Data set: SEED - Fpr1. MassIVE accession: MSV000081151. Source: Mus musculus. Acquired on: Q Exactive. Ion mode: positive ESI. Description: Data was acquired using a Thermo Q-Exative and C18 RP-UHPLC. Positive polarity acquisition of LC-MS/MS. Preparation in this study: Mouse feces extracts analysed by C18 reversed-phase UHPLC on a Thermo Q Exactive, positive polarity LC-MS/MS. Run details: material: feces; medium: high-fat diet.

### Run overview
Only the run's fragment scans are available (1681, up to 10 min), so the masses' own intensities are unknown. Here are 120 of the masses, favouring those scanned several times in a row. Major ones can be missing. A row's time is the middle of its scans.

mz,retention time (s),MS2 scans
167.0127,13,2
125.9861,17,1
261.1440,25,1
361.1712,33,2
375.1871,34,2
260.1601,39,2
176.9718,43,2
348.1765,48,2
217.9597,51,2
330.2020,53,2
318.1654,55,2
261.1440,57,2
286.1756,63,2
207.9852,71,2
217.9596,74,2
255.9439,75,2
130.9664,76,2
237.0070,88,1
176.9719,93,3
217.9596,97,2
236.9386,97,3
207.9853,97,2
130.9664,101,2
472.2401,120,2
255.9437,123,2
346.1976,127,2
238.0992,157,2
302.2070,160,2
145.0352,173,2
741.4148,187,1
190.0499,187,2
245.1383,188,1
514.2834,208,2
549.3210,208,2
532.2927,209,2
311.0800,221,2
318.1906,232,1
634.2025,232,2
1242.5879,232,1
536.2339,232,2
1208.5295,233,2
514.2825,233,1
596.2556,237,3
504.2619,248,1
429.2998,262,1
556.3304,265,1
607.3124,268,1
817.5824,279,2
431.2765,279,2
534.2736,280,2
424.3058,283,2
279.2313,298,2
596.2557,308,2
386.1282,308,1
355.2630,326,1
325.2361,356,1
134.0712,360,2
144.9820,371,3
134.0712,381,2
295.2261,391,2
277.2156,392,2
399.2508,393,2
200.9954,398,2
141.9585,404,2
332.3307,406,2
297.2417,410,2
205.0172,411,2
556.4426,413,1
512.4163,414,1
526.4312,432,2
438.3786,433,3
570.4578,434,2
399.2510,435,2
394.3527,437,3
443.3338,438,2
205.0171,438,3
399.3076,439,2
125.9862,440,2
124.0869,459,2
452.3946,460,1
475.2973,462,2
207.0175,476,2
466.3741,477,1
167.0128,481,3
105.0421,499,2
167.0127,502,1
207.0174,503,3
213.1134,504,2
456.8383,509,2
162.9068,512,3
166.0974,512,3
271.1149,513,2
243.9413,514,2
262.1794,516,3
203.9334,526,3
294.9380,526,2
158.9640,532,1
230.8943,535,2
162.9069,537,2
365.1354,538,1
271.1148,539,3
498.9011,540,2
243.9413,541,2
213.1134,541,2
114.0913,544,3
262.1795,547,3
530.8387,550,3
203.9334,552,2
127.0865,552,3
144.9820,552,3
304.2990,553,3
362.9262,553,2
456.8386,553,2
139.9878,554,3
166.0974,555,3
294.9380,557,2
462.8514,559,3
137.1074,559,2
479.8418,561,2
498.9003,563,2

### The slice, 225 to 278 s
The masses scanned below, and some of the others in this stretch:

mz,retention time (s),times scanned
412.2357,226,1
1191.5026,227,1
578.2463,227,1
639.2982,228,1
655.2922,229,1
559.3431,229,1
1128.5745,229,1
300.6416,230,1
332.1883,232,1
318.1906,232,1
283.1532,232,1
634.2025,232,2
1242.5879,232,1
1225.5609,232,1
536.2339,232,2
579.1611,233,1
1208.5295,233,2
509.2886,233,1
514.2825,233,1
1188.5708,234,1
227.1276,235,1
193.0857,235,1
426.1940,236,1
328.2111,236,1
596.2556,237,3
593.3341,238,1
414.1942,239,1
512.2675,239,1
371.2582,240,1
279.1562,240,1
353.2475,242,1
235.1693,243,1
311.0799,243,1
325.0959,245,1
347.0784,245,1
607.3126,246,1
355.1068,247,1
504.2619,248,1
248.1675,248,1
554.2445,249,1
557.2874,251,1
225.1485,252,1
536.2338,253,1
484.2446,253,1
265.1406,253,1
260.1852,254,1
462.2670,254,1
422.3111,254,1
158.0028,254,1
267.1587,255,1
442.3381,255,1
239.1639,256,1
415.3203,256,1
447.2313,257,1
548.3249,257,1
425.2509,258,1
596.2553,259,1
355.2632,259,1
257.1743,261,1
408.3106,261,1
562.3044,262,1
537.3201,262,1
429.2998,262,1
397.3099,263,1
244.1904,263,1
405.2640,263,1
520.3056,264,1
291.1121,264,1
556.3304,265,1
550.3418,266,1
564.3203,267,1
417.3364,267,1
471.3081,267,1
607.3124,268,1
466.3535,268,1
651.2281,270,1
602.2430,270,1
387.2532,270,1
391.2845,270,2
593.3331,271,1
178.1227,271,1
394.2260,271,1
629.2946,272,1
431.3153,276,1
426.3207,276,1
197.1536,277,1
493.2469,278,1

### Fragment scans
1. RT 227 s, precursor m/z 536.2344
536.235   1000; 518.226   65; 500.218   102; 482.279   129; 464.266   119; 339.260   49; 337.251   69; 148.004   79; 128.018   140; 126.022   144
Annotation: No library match. Formula: undetermined. Losses from the precursor: H2O to 518.226.

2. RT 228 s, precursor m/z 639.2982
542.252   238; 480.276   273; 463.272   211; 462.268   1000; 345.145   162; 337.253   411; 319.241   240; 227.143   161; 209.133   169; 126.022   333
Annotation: Best ion formula, uncertain: C28H51N2O10S2+. Confidence 0.59.
Peak assignments:
126.022 C2H8NO3S+
227.143 C16H19O+
462.268 C26H40NO4S+
480.276 C26H42NO5S+
Chance of each structure for C28H50N2O10S2 [M+H]+:
CC(CCC(=O)NCCS(=O)(=O)O)C1CCC2C3C(O)CC4CC(OS(=O)(=O)OCCN)CCC4(C)C3CC(O)C12C (in silico) 0.10
not listed 0.90

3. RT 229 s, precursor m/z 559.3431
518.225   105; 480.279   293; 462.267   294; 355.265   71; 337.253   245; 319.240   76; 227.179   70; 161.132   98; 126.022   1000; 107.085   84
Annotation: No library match. Formula: undetermined. Fragments with one fitting formula: 107.085 C8H11+.

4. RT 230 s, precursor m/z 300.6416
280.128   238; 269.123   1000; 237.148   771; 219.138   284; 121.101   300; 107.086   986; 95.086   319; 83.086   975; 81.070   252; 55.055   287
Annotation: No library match. Formula: undetermined. Fragments with one fitting formula: 95.086 C7H11+, 83.086 C6H11+, 81.070 C6H9+, 55.055 C4H7+.

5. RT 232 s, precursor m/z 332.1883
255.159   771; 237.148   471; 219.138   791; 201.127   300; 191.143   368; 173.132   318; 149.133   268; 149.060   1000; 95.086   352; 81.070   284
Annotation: Composition C16H30NO4S+; not identified further. Confidence 0.90.
Peak assignments:
81.070 C6H9+
95.086 C7H11+
149.060 C9H9O2+
149.133 C11H17+
173.132 C13H17+
191.143 C13H19O+
201.127 C14H17O+
219.138 C14H19O2+
237.148 C14H21O3+
255.159 C14H23O4+ loss of C2H7NS

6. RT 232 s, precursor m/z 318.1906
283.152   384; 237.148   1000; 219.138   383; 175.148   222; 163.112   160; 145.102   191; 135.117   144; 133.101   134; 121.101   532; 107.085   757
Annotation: Ion C15H28NO6+, likely [M+NH4]+ of C15H24O6; structure open. Confidence 0.94.
Peak assignments:
107.085 C8H11+
121.101 C9H13+
133.101 C10H13+
135.117 C10H15+
145.102 C11H13+
163.112 C11H15O+
175.148 C13H19+
219.138 C14H19O2+
237.148 C14H21O3+

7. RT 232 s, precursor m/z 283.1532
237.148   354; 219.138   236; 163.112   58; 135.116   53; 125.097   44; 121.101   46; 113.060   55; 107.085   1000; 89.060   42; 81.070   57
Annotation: Elutes with scan 6, and together they fit one molecule, C15H24O6, as [M+NH4]+ there and [M+H-H2O]+ here. The ion is then C15H23O5+.
Peak assignments:
81.070 C6H9+
89.060 C4H9O2+
107.085 C8H11+
113.060 C6H9O2+
121.101 C9H13+
125.097 C8H13O+
135.116 C10H15+
163.112 C11H15O+
219.138 C14H19O2+ loss of CH2O2 + H2O
237.148 C14H21O3+ loss of CH2O2
Chance of each structure for C15H22O5 [M+H]+:
artemisinin, CC1CCC2C(C)C(=O)OC3OC4(C)CCC1C32OO4 0.44
CC1CCC2C(C)C(=O)OC3C4CC1C23OOC4(C)O 0.17
CCC12CCC3C(C)CCC4CC(=O)OC(O1)C43OO2 0.09
CC1CCC2C(C)C(=O)OC23C2OOC(C)(CCC13)O2 0.08
CC1CCC2C(C)C(=O)OC3OC(C)C4CC1C32OO4 0.04
not listed 0.18

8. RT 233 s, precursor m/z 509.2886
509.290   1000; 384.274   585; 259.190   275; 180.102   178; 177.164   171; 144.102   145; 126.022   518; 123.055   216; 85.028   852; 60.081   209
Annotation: Ion C23H45N2O8S+, likely [M+H]+ of C23H44N2O8S; structure open. Confidence 0.94.
Peak assignments:
60.081 C3H10N+
85.028 C4H5O2+
123.055 C6H7N2O+
126.022 C2H8NO3S+
144.102 C7H14NO2+
177.164 C13H21+
180.102 C10H14NO2+
259.190 C14H27O4+
384.274 C21H38NO5+
509.290 C23H45N2O8S+ (precursor)
Chance of each structure for C23H44N2O8S [M+H]+:
C[N+](C)(C)CC(CC(=O)[O-])OC(=O)CCCCCCCCCCCCC(=O)NCCS(=O)(=O)O (in silico) 0.22
not listed 0.78

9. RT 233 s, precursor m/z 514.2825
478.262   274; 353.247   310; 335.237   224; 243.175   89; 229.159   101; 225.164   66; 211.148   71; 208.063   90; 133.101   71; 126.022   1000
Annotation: Ion C26H44NO7S+, likely [M+H]+ of C26H43NO7S; structure open. Confidence 0.90.
Peak assignments:
126.022 C2H8NO3S+
133.101 C10H13+
208.063 C7H14NO4S+
211.148 C16H19+
225.164 C17H21+
229.159 C16H21O+
243.175 C17H23O+
335.237 C24H31O+
353.247 C24H33O2+
478.262 C26H40NO5S+ loss of 2 H2O
Chance of each structure for C26H43NO7S [M+H]+:
7-oxo-taurodeoxycholate, CC(CCC(=O)NCCS(=O)(=O)O)C1CCC2C3C(=O)CC4CC(O)CCC4(C)C3CC(O)C12C 0.07
CC(CCC(=O)NCCS(=O)(=O)O)C1CCC2C3C(=O)C(O)C4CC(O)CCC4(C)C3CCC12C (in silico) 0.06
not listed 0.87

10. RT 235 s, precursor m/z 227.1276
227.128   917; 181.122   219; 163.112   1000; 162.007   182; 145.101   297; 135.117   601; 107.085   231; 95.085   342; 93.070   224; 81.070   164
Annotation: Composition C12H19O4+; not identified further. Confidence 1.00.
Peak assignments:
81.070 C6H9+
93.070 C7H9+
95.085 C7H11+
107.085 C8H11+
135.117 C10H15+ loss of C2H4O4
145.101 C11H13+
163.112 C11H15O+ loss of CH2O2 + H2O
181.122 C11H17O2+ loss of CH2O2
227.128 C12H19O4+ (precursor)

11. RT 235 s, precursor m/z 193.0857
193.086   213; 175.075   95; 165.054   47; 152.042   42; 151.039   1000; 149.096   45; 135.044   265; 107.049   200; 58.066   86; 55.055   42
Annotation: Composition C11H13O3+; not identified further. Confidence 1.00.
Peak assignments:
55.055 C4H7+
107.049 C7H7O+ loss of C4H6O2
135.044 C8H7O2+ loss of C3H6O
149.096 C10H13O+ loss of CO2
151.039 C8H7O3+ loss of C3H6
165.054 C9H9O3+ loss of C2H4
175.075 C11H11O2+ loss of H2O
193.086 C11H13O3+ (precursor)

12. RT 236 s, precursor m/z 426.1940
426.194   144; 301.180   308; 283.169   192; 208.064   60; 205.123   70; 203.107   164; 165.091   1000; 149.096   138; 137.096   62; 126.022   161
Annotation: Ion C21H32NO6S+, likely [M+H]+ of C21H31NO6S; structure open. Confidence 0.80.
Peak assignments:
126.022 C2H8NO3S+
137.096 C9H13O+
149.096 C10H13O+
165.091 C10H13O2+
203.107 C13H15O2+
205.123 C13H17O2+
208.064 C7H14NO4S+
283.169 C19H23O2+
301.180 C19H25O3+
426.194 C21H32NO6S+ (precursor)

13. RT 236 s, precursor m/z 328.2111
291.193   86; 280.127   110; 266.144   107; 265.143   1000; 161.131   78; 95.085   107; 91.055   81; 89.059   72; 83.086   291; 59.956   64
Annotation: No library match. Tentative formulas, best first: C17H30NO5+, score 0.53. The first would be C17H29NO5 as [M+H]+. If C17H30NO5+: fragment formulas: 265.143 C15H21O4+, 95.085 C7H11+, 91.055 C7H7+, 83.086 C6H11+.

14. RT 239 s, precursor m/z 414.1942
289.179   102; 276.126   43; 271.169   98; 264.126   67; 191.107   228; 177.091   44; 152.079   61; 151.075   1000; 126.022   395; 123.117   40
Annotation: Ion C20H32NO6S+, likely [M+H]+ of C20H31NO6S; structure open. Confidence 0.95.
Peak assignments:
123.117 C9H15+
126.022 C2H8NO3S+
151.075 C9H11O2+
177.091 C11H13O2+
191.107 C12H15O2+
264.126 C11H22NO4S+
271.169 C18H23O2+
276.126 C12H22NO4S+
289.179 C18H25O3+
Chance of each structure for C20H31NO6S [M+H]+:
Cc1c(O)cc2c(c1C)OC(C)(CCCC(C)C(=O)NCCS(=O)(=O)O)CC2 (in silico) 0.23
not listed 0.77

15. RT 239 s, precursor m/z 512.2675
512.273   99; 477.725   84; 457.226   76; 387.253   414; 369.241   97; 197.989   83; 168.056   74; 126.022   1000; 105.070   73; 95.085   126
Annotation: Best ion formula, uncertain: C26H42NO7S+. Confidence 0.63.
Peak assignments:
95.085 C7H11+
105.070 C8H9+
126.022 C2H8NO3S+
369.241 C24H33O3+
387.253 C24H35O4+
457.226 C23H37O7S+ loss of C3H5N
512.273 C26H42NO7S+ (precursor)

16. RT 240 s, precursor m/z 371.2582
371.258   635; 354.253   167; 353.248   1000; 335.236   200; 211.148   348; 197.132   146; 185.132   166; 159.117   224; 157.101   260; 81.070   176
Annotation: Composition C24H35O3+; not identified further. Confidence 1.00.
Peak assignments:
81.070 C6H9+
157.101 C12H13+
159.117 C12H15+
185.132 C14H17+
197.132 C15H17+
211.148 C16H19+
335.236 C24H31O+ loss of 2 H2O
353.248 C24H33O2+ loss of H2O
371.258 C24H35O3+ (precursor)

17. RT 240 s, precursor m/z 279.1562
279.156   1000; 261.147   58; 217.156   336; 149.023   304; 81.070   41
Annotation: Composition C14H24NaO4+; not identified further. Confidence 0.92.
Peak assignments:
81.070 C6H9+
217.156 C13H22NaO+ loss of CH2O3
279.156 C14H24NaO4+ (precursor)

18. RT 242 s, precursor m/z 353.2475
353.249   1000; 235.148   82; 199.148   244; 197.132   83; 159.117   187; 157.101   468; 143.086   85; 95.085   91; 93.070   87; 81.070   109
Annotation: Composition C24H33O2+; not identified further. Possibly formed in the source. Confidence 0.96.
Peak assignments:
81.070 C6H9+
93.070 C7H9+
95.085 C7H11+
143.086 C11H11+
157.101 C12H13+
159.117 C12H15+
197.132 C15H17+
199.148 C15H19+
235.148 C18H19+
353.249 C24H33O2+ (precursor)

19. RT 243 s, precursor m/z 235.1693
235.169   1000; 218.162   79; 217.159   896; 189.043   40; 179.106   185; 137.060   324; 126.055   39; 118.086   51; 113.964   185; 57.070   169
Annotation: Ion C15H23O2+, likely [M+H]+ of C15H22O2; structure open. Confidence 0.94.
Peak assignments:
57.070 C4H9+
137.060 C8H9O2+ loss of C7H14
179.106 C11H15O2+ loss of C4H8
217.159 C15H21O+ loss of H2O
235.169 C15H23O2+ (precursor)
Chance of each structure for C15H22O2 [M+H]+:
3,5-Di-tert-butylbenzoic acid, CC(C)(C)c1cc(C(=O)O)cc(C(C)(C)C)c1 0.08
3,5-Di-tert-butylsalicylaldehyde, CC(C)(C)c1cc(C=O)c(O)c(C(C)(C)C)c1 0.03
not listed 0.89

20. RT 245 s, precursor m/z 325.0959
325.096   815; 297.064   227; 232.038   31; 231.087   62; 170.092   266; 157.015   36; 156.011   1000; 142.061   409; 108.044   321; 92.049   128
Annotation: Level 3: related to the [M+H]+ ion of sulfacytine, CCn1ccc(NS(=O)(=O)c2ccc(N)cc2)nc1=O, with +CH2O (+30.0106 Da). Likely C13H16N4O4S, observed as [M+H]+. Treat the relationship as a lead only.
Peak assignments:
92.049 C6H6N+
108.044 C6H6NO+
142.061 C5H8N3O2+
156.011 C6H6NO2S+
170.092 C7H12N3O2+
325.096 C13H17N4O4S+ (precursor)

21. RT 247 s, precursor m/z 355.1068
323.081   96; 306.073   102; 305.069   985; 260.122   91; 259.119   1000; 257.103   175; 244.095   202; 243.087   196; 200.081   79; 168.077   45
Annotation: Ion C14H19N4O5S+, likely [M+H]+ of C14H18N4O5S; structure open. Confidence 0.97.
Peak assignments:
168.077 C7H10N3O2+
243.087 C12H11N4O2+
244.095 C12H12N4O2+•
257.103 C13H13N4O2+
259.119 C13H15N4O2+ loss of CH4O3S
305.069 C13H13N4O3S+
323.081 C13H15N4O4S+ loss of CH4O

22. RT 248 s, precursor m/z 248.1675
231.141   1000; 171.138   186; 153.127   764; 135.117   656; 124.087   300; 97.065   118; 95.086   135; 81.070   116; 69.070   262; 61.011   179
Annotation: Composition C12H26NO2S+; not identified further. Confidence 0.93.
Peak assignments:
61.011 C2H5S+
69.070 C5H9+
81.070 C6H9+
95.086 C7H11+
97.065 C6H9O+
135.117 C10H15+
153.127 C10H17O+
171.138 C10H19O2+ loss of C2H7NS
231.141 C12H23O2S+ loss of NH3

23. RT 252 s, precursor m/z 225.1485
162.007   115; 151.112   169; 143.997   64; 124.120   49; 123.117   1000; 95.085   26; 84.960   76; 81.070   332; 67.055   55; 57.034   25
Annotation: Composition C13H21O3+; not identified further. Confidence 0.99.
Peak assignments:
67.055 C5H7+
81.070 C6H9+
123.117 C9H15+
151.112 C10H15O+ loss of C3H6O2

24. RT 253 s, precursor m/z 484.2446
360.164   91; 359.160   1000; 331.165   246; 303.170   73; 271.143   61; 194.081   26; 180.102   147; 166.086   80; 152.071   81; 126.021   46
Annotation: Ion C26H34N3O6+, likely [M+H]+ of C26H33N3O6; structure open. Confidence 0.94.
Peak assignments:
152.071 C8H10NO2+
166.086 C9H12NO2+
180.102 C10H14NO2+
271.143 C16H19N2O2+
303.170 C17H23N2O3+
331.165 C18H23N2O4+
359.160 C19H23N2O5+

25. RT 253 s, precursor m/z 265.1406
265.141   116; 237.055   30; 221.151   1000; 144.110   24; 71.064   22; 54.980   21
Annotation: Best ion formula, uncertain: C13H22NaO4+. Confidence 0.76.
Peak assignments:
221.151 C12H22NaO2+ loss of CO2
265.141 C13H22NaO4+ (precursor)

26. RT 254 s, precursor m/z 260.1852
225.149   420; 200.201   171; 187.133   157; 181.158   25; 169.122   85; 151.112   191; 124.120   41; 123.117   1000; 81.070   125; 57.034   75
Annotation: Composition C13H26NO4+; not identified further. Confidence 1.00.
Peak assignments:
57.034 C3H5O+
81.070 C6H9+
123.117 C9H15+
151.112 C10H15O+
169.122 C10H17O2+ loss of C3H9NO2
187.133 C10H19O3+ loss of C3H7NO
225.149 C13H21O3+ loss of H2O + NH3

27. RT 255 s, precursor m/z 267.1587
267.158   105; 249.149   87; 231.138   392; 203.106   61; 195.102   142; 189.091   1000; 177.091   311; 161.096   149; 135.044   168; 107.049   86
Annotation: Composition C15H23O4+; not identified further. Confidence 1.00.
Peak assignments:
107.049 C7H7O+
135.044 C8H7O2+
161.096 C11H13O+
177.091 C11H13O2+ loss of C4H10O2
189.091 C12H13O2+
195.102 C11H15O3+ loss of C4H8O
203.106 C13H15O2+
231.138 C15H19O2+ loss of 2 H2O
249.149 C15H21O3+ loss of H2O
267.158 C15H23O4+ (precursor)

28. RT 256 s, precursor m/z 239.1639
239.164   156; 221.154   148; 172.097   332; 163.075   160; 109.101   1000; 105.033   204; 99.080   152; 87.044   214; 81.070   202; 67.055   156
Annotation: Ion C14H23O3+, likely [M+H]+ of C14H22O3; structure open. Confidence 0.91.
Peak assignments:
67.055 C5H7+
81.070 C6H9+
87.044 C4H7O2+
99.080 C6H11O+
105.033 C7H5O+
109.101 C8H13+
221.154 C14H21O2+ loss of H2O
239.164 C14H23O3+ (precursor)

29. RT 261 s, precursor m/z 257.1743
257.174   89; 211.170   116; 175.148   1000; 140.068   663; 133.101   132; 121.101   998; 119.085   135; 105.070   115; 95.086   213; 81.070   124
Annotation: Ion C14H25O4+, likely [M+H]+ of C14H24O4; structure open. Confidence 0.90.
Peak assignments:
81.070 C6H9+
95.086 C7H11+
105.070 C8H9+
119.085 C9H11+
121.101 C9H13+
133.101 C10H13+
175.148 C13H19+
211.170 C13H23O2+ loss of CH2O2
257.174 C14H25O4+ (precursor)

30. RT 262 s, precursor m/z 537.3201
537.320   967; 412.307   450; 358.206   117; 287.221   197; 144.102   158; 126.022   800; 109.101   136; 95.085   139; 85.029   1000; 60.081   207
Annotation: Ion C25H49N2O8S+, likely [M+H]+ of C25H48N2O8S; structure open. Confidence 0.97.
Peak assignments:
60.081 C3H10N+
85.029 C4H5O2+
95.085 C7H11+
109.101 C8H13+
126.022 C2H8NO3S+
144.102 C7H14NO2+
287.221 C16H31O4+
412.307 C23H42NO5+
537.320 C25H49N2O8S+ (precursor)
Chance of each structure for C25H48N2O8S [M+H]+:
C[N+](C)(C)CC(CC(=O)[O-])OC(=O)CCCCCCCCCCCCCCC(=O)NCCS(=O)(=O)O (in silico) 0.21
not listed 0.79

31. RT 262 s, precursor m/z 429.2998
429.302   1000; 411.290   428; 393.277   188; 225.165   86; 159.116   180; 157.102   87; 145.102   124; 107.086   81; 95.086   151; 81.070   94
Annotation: Composition C27H41O4+; not identified further. Confidence 1.00.
Peak assignments:
81.070 C6H9+
95.086 C7H11+
107.086 C8H11+
145.102 C11H13+
157.102 C12H13+
159.116 C12H15+
393.277 C27H37O2+ loss of 2 H2O
411.290 C27H39O3+ loss of H2O
429.302 C27H41O4+ (precursor)

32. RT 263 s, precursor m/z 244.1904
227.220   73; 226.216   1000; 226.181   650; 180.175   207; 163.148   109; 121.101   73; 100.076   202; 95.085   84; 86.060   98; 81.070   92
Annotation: Ion C13H26NO3+, likely [M+H]+ of C13H25NO3; structure open. Confidence 0.97.
Peak assignments:
81.070 C6H9+
86.060 C4H8NO+
95.085 C7H11+
100.076 C5H10NO+
121.101 C9H13+
163.148 C12H19+
180.175 C12H22N+ loss of CH2O2 + H2O
226.181 C13H24NO2+ loss of H2O
Chance of each structure for C13H25NO3 [M+H]+:
13-amino-13-oxotridecanoic acid, NC(=O)CCCCCCCCCCCC(=O)O (in silico) 0.09
N-Undecanoylglycine, CCCCCCCCCCC(=O)NCC(=O)O 0.05
not listed 0.86

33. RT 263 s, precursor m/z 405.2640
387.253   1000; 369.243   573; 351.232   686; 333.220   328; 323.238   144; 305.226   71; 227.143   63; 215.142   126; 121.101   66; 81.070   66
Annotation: Ion C24H37O5+, likely [M+H]+ of C24H36O5; structure open. Confidence 0.83. Class: Steroids and steroid derivatives.
Peak assignments:
81.070 C6H9+
121.101 C9H13+
215.142 C15H19O+
227.143 C16H19O+
305.226 C23H29+
323.238 C23H31O+
333.220 C24H29O+
351.232 C24H31O2+ loss of 3 H2O
369.243 C24H33O3+ loss of 2 H2O
387.253 C24H35O4+ loss of H2O
Chance of each structure for C24H36O5 [M+H]+:
12alpha-hydroxy-3,7-diketocholanic acid, CC(CCC(=O)O)C1CCC2C3C(=O)CC4CC(=O)CCC4(C)C3CC(O)C12C 0.15
3alpha,12alpha-Dihydroxy-6-oxo-5beta-chol-7-en-24-oic Acid, CC(CCC(=O)O)C1CCC2C3=CC(=O)C4CC(O)CCC4(C)C3CC(O)C21C 0.09
6,7-diketolithocholic acid, CC(CCC(=O)O)C1CCC2C3C(=O)C(=O)C4CC(O)CCC4(C)C3CCC12C 0.04
3alpha-Hydroxy-1,7-dioxo-5beta-cholan-24-oic Acid, CC(CCC(=O)O)C1CCC2C3C(=O)CC4CC(O)CC(=O)C4(C)C3CCC12C 0.04
2beta,3beta-Dihydroxy-6-oxo-5alpha-chol-7-en-24-oic acid, CC(CCC(=O)O)C1CCC2C3=CC(=O)C4CC(O)C(O)CC4(C)C3CCC21C 0.03
not listed 0.65

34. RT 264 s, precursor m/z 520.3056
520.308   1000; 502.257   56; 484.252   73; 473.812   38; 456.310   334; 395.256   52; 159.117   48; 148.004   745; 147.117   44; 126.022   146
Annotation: Ion C27H47NNaO5S+, likely [M+Na]+ of C27H47NO5S; structure open. Confidence 0.94.
Peak assignments:
126.022 C2H8NO3S+
147.117 C11H15+
159.117 C12H15+
456.310 C26H43NNaO4+ loss of CH4OS
520.308 C27H47NNaO5S+ (precursor)
Chance of each structure for C27H47NO5S [M+Na]+:
CC(CCC(=O)NCCS(=O)(=O)O)C1CCC2C1(C)CCC1C3(C)CCCCC3CC(O)C12C 0.10
COC1CCC2(C)C(CCC3C2CCC2(C)C(C(C)CCC(=O)NCCS(=O)(=O)O)CCC32)C1 (in silico) 0.07
CC1CCC2(C)C(C1)CC(O)C1C2CCC2(C)C(C(C)CCC(=O)NCCS(=O)(=O)O)CCC12 0.05
CC(CCCC(=O)NCCS(=O)(=O)O)C1CCC2C3CCC4CC(O)CCC4(C)C3CCC12C (in silico) 0.04
CC(CCC(=O)NCCS(=O)(=O)O)C1CCC2C3CC(C)C4CC(O)CCC4(C)C3CCC12C 0.04
not listed 0.70

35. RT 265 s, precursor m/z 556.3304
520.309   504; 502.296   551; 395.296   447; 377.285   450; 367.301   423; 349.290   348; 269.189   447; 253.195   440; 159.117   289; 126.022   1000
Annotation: Ion C29H50NO7S+, likely [M+H]+ of C29H49NO7S; structure open. Confidence 0.83.
Peak assignments:
126.022 C2H8NO3S+
159.117 C12H15+
253.195 C19H25+
349.290 C26H37+
367.301 C26H39O+
377.285 C27H37O+
395.296 C27H39O2+
502.296 C26H46O7S+•
520.309 C29H46NO5S+ loss of 2 H2O

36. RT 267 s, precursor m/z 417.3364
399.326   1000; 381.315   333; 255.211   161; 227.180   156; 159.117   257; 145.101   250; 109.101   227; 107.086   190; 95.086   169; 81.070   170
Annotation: Composition C27H45O3+; not identified further. Confidence 1.00.
Peak assignments:
81.070 C6H9+
95.086 C7H11+
107.086 C8H11+
109.101 C8H13+
145.101 C11H13+
159.117 C12H15+
227.180 C17H23+
255.211 C19H27+
381.315 C27H41O+ loss of 2 H2O
399.326 C27H43O2+ loss of H2O

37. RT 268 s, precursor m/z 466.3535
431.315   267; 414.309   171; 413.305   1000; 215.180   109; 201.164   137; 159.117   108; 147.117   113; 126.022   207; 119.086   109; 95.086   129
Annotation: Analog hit: ChenoDeoxyCholic acid | CC(CCC(=O)O)C1CCC2C3C(O)CC4CC(O)CCC4(C)C3CCC12C | [M+NH4]+ | delta +56.0262 | +C3H4O. So [M+NH4]+ of C27H44O5. Treat the relationship as a lead only.
Peak assignments:
95.086 C7H11+
119.086 C9H11+
147.117 C11H15+
159.117 C12H15+
201.164 C15H21+
215.180 C16H23+
413.305 C27H41O3+ loss of 2 H2O + NH3
431.315 C27H43O4+ loss of H2O + NH3

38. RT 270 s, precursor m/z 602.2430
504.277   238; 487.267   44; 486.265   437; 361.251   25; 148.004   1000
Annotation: Ion C26H45NNaO9S2+, likely [M+Na]+ of C26H45NO9S2; structure open. Confidence 1.00. Class: Steroids and steroid derivatives.
Peak assignments:
148.004 C2H7NNaO3S+
486.265 C25H42O7S+•
504.277 C26H43NNaO5S+ loss of H2O4S
Chance of each structure for C26H45NO9S2 [M+Na]+:
Taurochenodeoxycholic acid 7-sulfate, CC(CCC(=O)NCCS(=O)(=O)O)C1CCC2C3C(OS(=O)(=O)O)CC4CC(O)CCC4(C)C3CCC12C 0.05
Taurochenodeoxycholic acid 3-sulfate, CC(CCC(=O)NCCS(=O)(=O)O)C1CCC2C3C(O)CC4CC(OS(=O)(=O)O)CCC4(C)C3CCC12C 0.05
not listed 0.90

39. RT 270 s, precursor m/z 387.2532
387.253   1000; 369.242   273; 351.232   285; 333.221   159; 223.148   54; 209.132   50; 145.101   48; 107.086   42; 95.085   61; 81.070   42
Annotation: Composition C24H35O4+; not identified further. Confidence 1.00.
Peak assignments:
81.070 C6H9+
95.085 C7H11+
107.086 C8H11+
145.101 C11H13+
209.132 C16H17+
223.148 C17H19+
333.221 C24H29O+ loss of 3 H2O
351.232 C24H31O2+ loss of 2 H2O
369.242 C24H33O3+ loss of H2O
387.253 C24H35O4+ (precursor)

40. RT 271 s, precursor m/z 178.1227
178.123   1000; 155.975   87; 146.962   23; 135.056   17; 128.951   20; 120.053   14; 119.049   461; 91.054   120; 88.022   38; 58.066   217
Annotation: Composition C11H16NO+; not identified further. Confidence 1.00.
Peak assignments:
58.066 C3H8N+
91.054 C7H7+ loss of C4H9NO
119.049 C8H7O+ loss of C3H9N
178.123 C11H16NO+ (precursor)
Chance of each structure for C11H16NO [M]+:
(3-formylphenyl)methyl-trimethylazanium, C[N+](C)(C)Cc1cccc(C=O)c1 0.34
(2-formylphenyl)methyl-trimethylazanium, C[N+](C)(C)Cc1ccccc1C=O 0.27
trimethyl(phenacyl)azanium, C[N+](C)(C)CC(=O)c1ccccc1 0.16
(4-formylphenyl)methyl-trimethylazanium, C[N+](C)(C)Cc1ccc(C=O)cc1 0.04
not listed 0.19

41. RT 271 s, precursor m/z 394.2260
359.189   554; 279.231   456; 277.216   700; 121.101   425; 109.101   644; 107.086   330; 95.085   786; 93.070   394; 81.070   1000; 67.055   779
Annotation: Ion C18H36NO6S+, likely [M+NH4]+ of C18H32O6S; structure open. Confidence 0.90. Class: Fatty Acyls.
Peak assignments:
67.055 C5H7+
81.070 C6H9+
93.070 C7H9+
95.085 C7H11+
107.086 C8H11+
109.101 C8H13+
121.101 C9H13+
359.189 C18H31O5S+ loss of H2O + NH3

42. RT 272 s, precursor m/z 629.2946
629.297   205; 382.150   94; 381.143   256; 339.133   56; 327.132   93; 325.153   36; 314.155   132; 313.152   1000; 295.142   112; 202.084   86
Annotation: Ion C33H42N4NaO7+, likely [M+Na]+ of C33H42N4O7; structure open. Confidence 0.83. Class: Tetrapyrroles and derivatives.
Peak assignments:
202.084 C10H13NNaO2+
295.142 C16H20N2NaO2+
327.132 C16H20N2NaO4+
339.133 C19H19N2O4+
381.143 C19H22N2NaO5+
629.297 C33H42N4NaO7+ (precursor)

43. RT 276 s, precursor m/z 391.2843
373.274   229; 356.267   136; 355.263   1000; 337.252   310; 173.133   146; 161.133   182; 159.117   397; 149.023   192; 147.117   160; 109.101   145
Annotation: Ion C24H39O4+, likely [M+H]+ of C24H38O4; structure open. Confidence 0.80. Class: Steroids and steroid derivatives.
Peak assignments:
109.101 C8H13+
147.117 C11H15+
149.023 C8H5O3+
159.117 C12H15+
161.133 C12H17+
173.133 C13H17+
337.252 C24H33O+ loss of 3 H2O
355.263 C24H35O2+ loss of 2 H2O
373.274 C24H37O3+ loss of H2O
Chance of each structure for C24H38O4 [M+H]+:
CC(CCC(=O)O)C1CCC2C3CC(=O)C4CC(O)CCC4(C)C3CCC12C 0.09
3beta,7beta-Dihydroxychol-5-en-24-oic Acid, CC(CCC(=O)O)C1CCC2C3C(O)C=C4CC(O)CCC4(C)C3CCC12C 0.05
not listed 0.86

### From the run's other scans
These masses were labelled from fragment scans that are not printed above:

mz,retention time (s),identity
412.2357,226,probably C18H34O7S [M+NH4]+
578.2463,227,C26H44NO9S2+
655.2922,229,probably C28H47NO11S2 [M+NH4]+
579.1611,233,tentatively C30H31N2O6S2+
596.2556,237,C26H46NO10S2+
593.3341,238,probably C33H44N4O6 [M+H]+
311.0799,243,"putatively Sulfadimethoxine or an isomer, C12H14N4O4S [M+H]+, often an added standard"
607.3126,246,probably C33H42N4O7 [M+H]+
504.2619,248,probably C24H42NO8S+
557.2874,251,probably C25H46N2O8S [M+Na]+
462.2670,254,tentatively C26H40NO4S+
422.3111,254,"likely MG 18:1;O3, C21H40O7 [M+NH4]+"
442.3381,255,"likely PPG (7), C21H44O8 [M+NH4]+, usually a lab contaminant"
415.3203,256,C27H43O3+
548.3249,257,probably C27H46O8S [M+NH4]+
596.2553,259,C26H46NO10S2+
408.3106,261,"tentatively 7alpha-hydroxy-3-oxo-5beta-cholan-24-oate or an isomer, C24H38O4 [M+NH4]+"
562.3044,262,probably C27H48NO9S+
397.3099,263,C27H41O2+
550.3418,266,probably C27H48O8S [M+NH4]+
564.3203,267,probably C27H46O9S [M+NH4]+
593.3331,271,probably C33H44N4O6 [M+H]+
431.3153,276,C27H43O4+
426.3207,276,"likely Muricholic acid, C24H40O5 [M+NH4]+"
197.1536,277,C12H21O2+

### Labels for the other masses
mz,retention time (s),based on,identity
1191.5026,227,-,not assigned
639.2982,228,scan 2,tentatively C28H51N2O10S2+
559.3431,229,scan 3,not assigned
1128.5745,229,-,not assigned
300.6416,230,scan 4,not assigned
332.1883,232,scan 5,C16H30NO4S+
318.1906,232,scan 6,probably C15H24O6 [M+NH4]+
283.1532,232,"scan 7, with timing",probably [M+H-H2O]+ of the molecule that gives 318.1906 (C15H24O6)
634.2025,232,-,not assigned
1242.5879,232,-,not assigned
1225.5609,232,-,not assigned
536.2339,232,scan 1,not assigned
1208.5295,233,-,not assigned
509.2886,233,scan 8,probably C23H44N2O8S [M+H]+
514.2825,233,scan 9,probably C26H43NO7S [M+H]+
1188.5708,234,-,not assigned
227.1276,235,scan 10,C12H19O4+
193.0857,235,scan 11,C11H13O3+
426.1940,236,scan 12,probably C21H31NO6S [M+H]+
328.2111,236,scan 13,not assigned
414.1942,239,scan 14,probably C20H31NO6S [M+H]+
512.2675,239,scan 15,tentatively C26H42NO7S+
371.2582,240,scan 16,C24H35O3+
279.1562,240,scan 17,C14H24NaO4+
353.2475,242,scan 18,C24H33O2+
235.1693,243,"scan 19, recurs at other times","probably C15H22O2 [M+H]+ (perhaps background, or a peak's tail)"
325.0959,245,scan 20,probably C13H16N4O4S [M+H]+
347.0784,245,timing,probably [M+Na]+ of the molecule that gives 325.0959 (C13H16N4O4S)
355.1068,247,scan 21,probably C14H18N4O5S [M+H]+
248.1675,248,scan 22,C12H26NO2S+
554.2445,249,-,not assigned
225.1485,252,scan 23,C13H21O3+
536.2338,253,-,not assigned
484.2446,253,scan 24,probably C26H33N3O6 [M+H]+
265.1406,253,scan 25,tentatively C13H22NaO4+
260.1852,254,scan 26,C13H26NO4+
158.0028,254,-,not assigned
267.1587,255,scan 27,C15H23O4+
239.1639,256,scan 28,probably C14H22O3 [M+H]+
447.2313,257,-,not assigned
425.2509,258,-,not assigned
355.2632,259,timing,probably [M+H-2H2O]+ of the molecule that gives 408.3106 (tentatively 7alpha-hydroxy-3-oxo-5beta-cholan-24-oate or an isomer)
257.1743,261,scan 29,probably C14H24O4 [M+H]+
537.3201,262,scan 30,probably C25H48N2O8S [M+H]+
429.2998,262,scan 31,C27H41O4+
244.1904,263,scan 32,probably C13H25NO3 [M+H]+
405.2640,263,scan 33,probably C24H36O5 [M+H]+
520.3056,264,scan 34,probably C27H47NO5S [M+Na]+
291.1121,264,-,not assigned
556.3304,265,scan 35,probably C29H49NO7S [M+H]+
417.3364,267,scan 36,C27H45O3+
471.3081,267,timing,probably [M+Na]+ of the molecule that gives 466.3535 (C27H44O5)
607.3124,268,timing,probably [M+H]+ of the molecule that gives 629.2946 (C33H42N4O7)
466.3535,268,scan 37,probably C27H44O5 [M+NH4]+
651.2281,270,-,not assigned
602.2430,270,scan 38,probably C26H45NO9S2 [M+Na]+
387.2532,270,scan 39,C24H35O4+
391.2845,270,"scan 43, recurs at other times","probably C24H38O4 [M+H]+ (perhaps background, or a peak's tail)"
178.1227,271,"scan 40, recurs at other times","C11H16NO+ (perhaps background, or a peak's tail)"
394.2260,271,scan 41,probably C18H32O6S [M+NH4]+
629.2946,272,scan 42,probably C33H42N4O7 [M+Na]+
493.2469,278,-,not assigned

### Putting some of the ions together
- At 232 s, 2 masses probably come from one molecule, C15H24O6: 318.1906 [M+NH4]+ and 283.1532 [M+H-H2O]+.
- At 245 s, 2 masses probably come from one molecule, C13H16N4O4S: 325.0959 [M+H]+ and 347.0784 [M+Na]+.
- At 261 s, 2 masses probably come from one molecule, tentatively 7alpha-hydroxy-3-oxo-5beta-cholan-24-oate or an isomer (C24H38O4): 408.3106 [M+NH4]+ and 355.2632 [M+H-2H2O]+.
- At 268 s, 2 masses probably come from one molecule, C27H44O5: 466.3535 [M+NH4]+ and 471.3081 [M+Na]+.
- At 272 s, 2 masses probably come from one molecule, C33H42N4O7: 629.2946 [M+Na]+ and 607.3124 [M+H]+.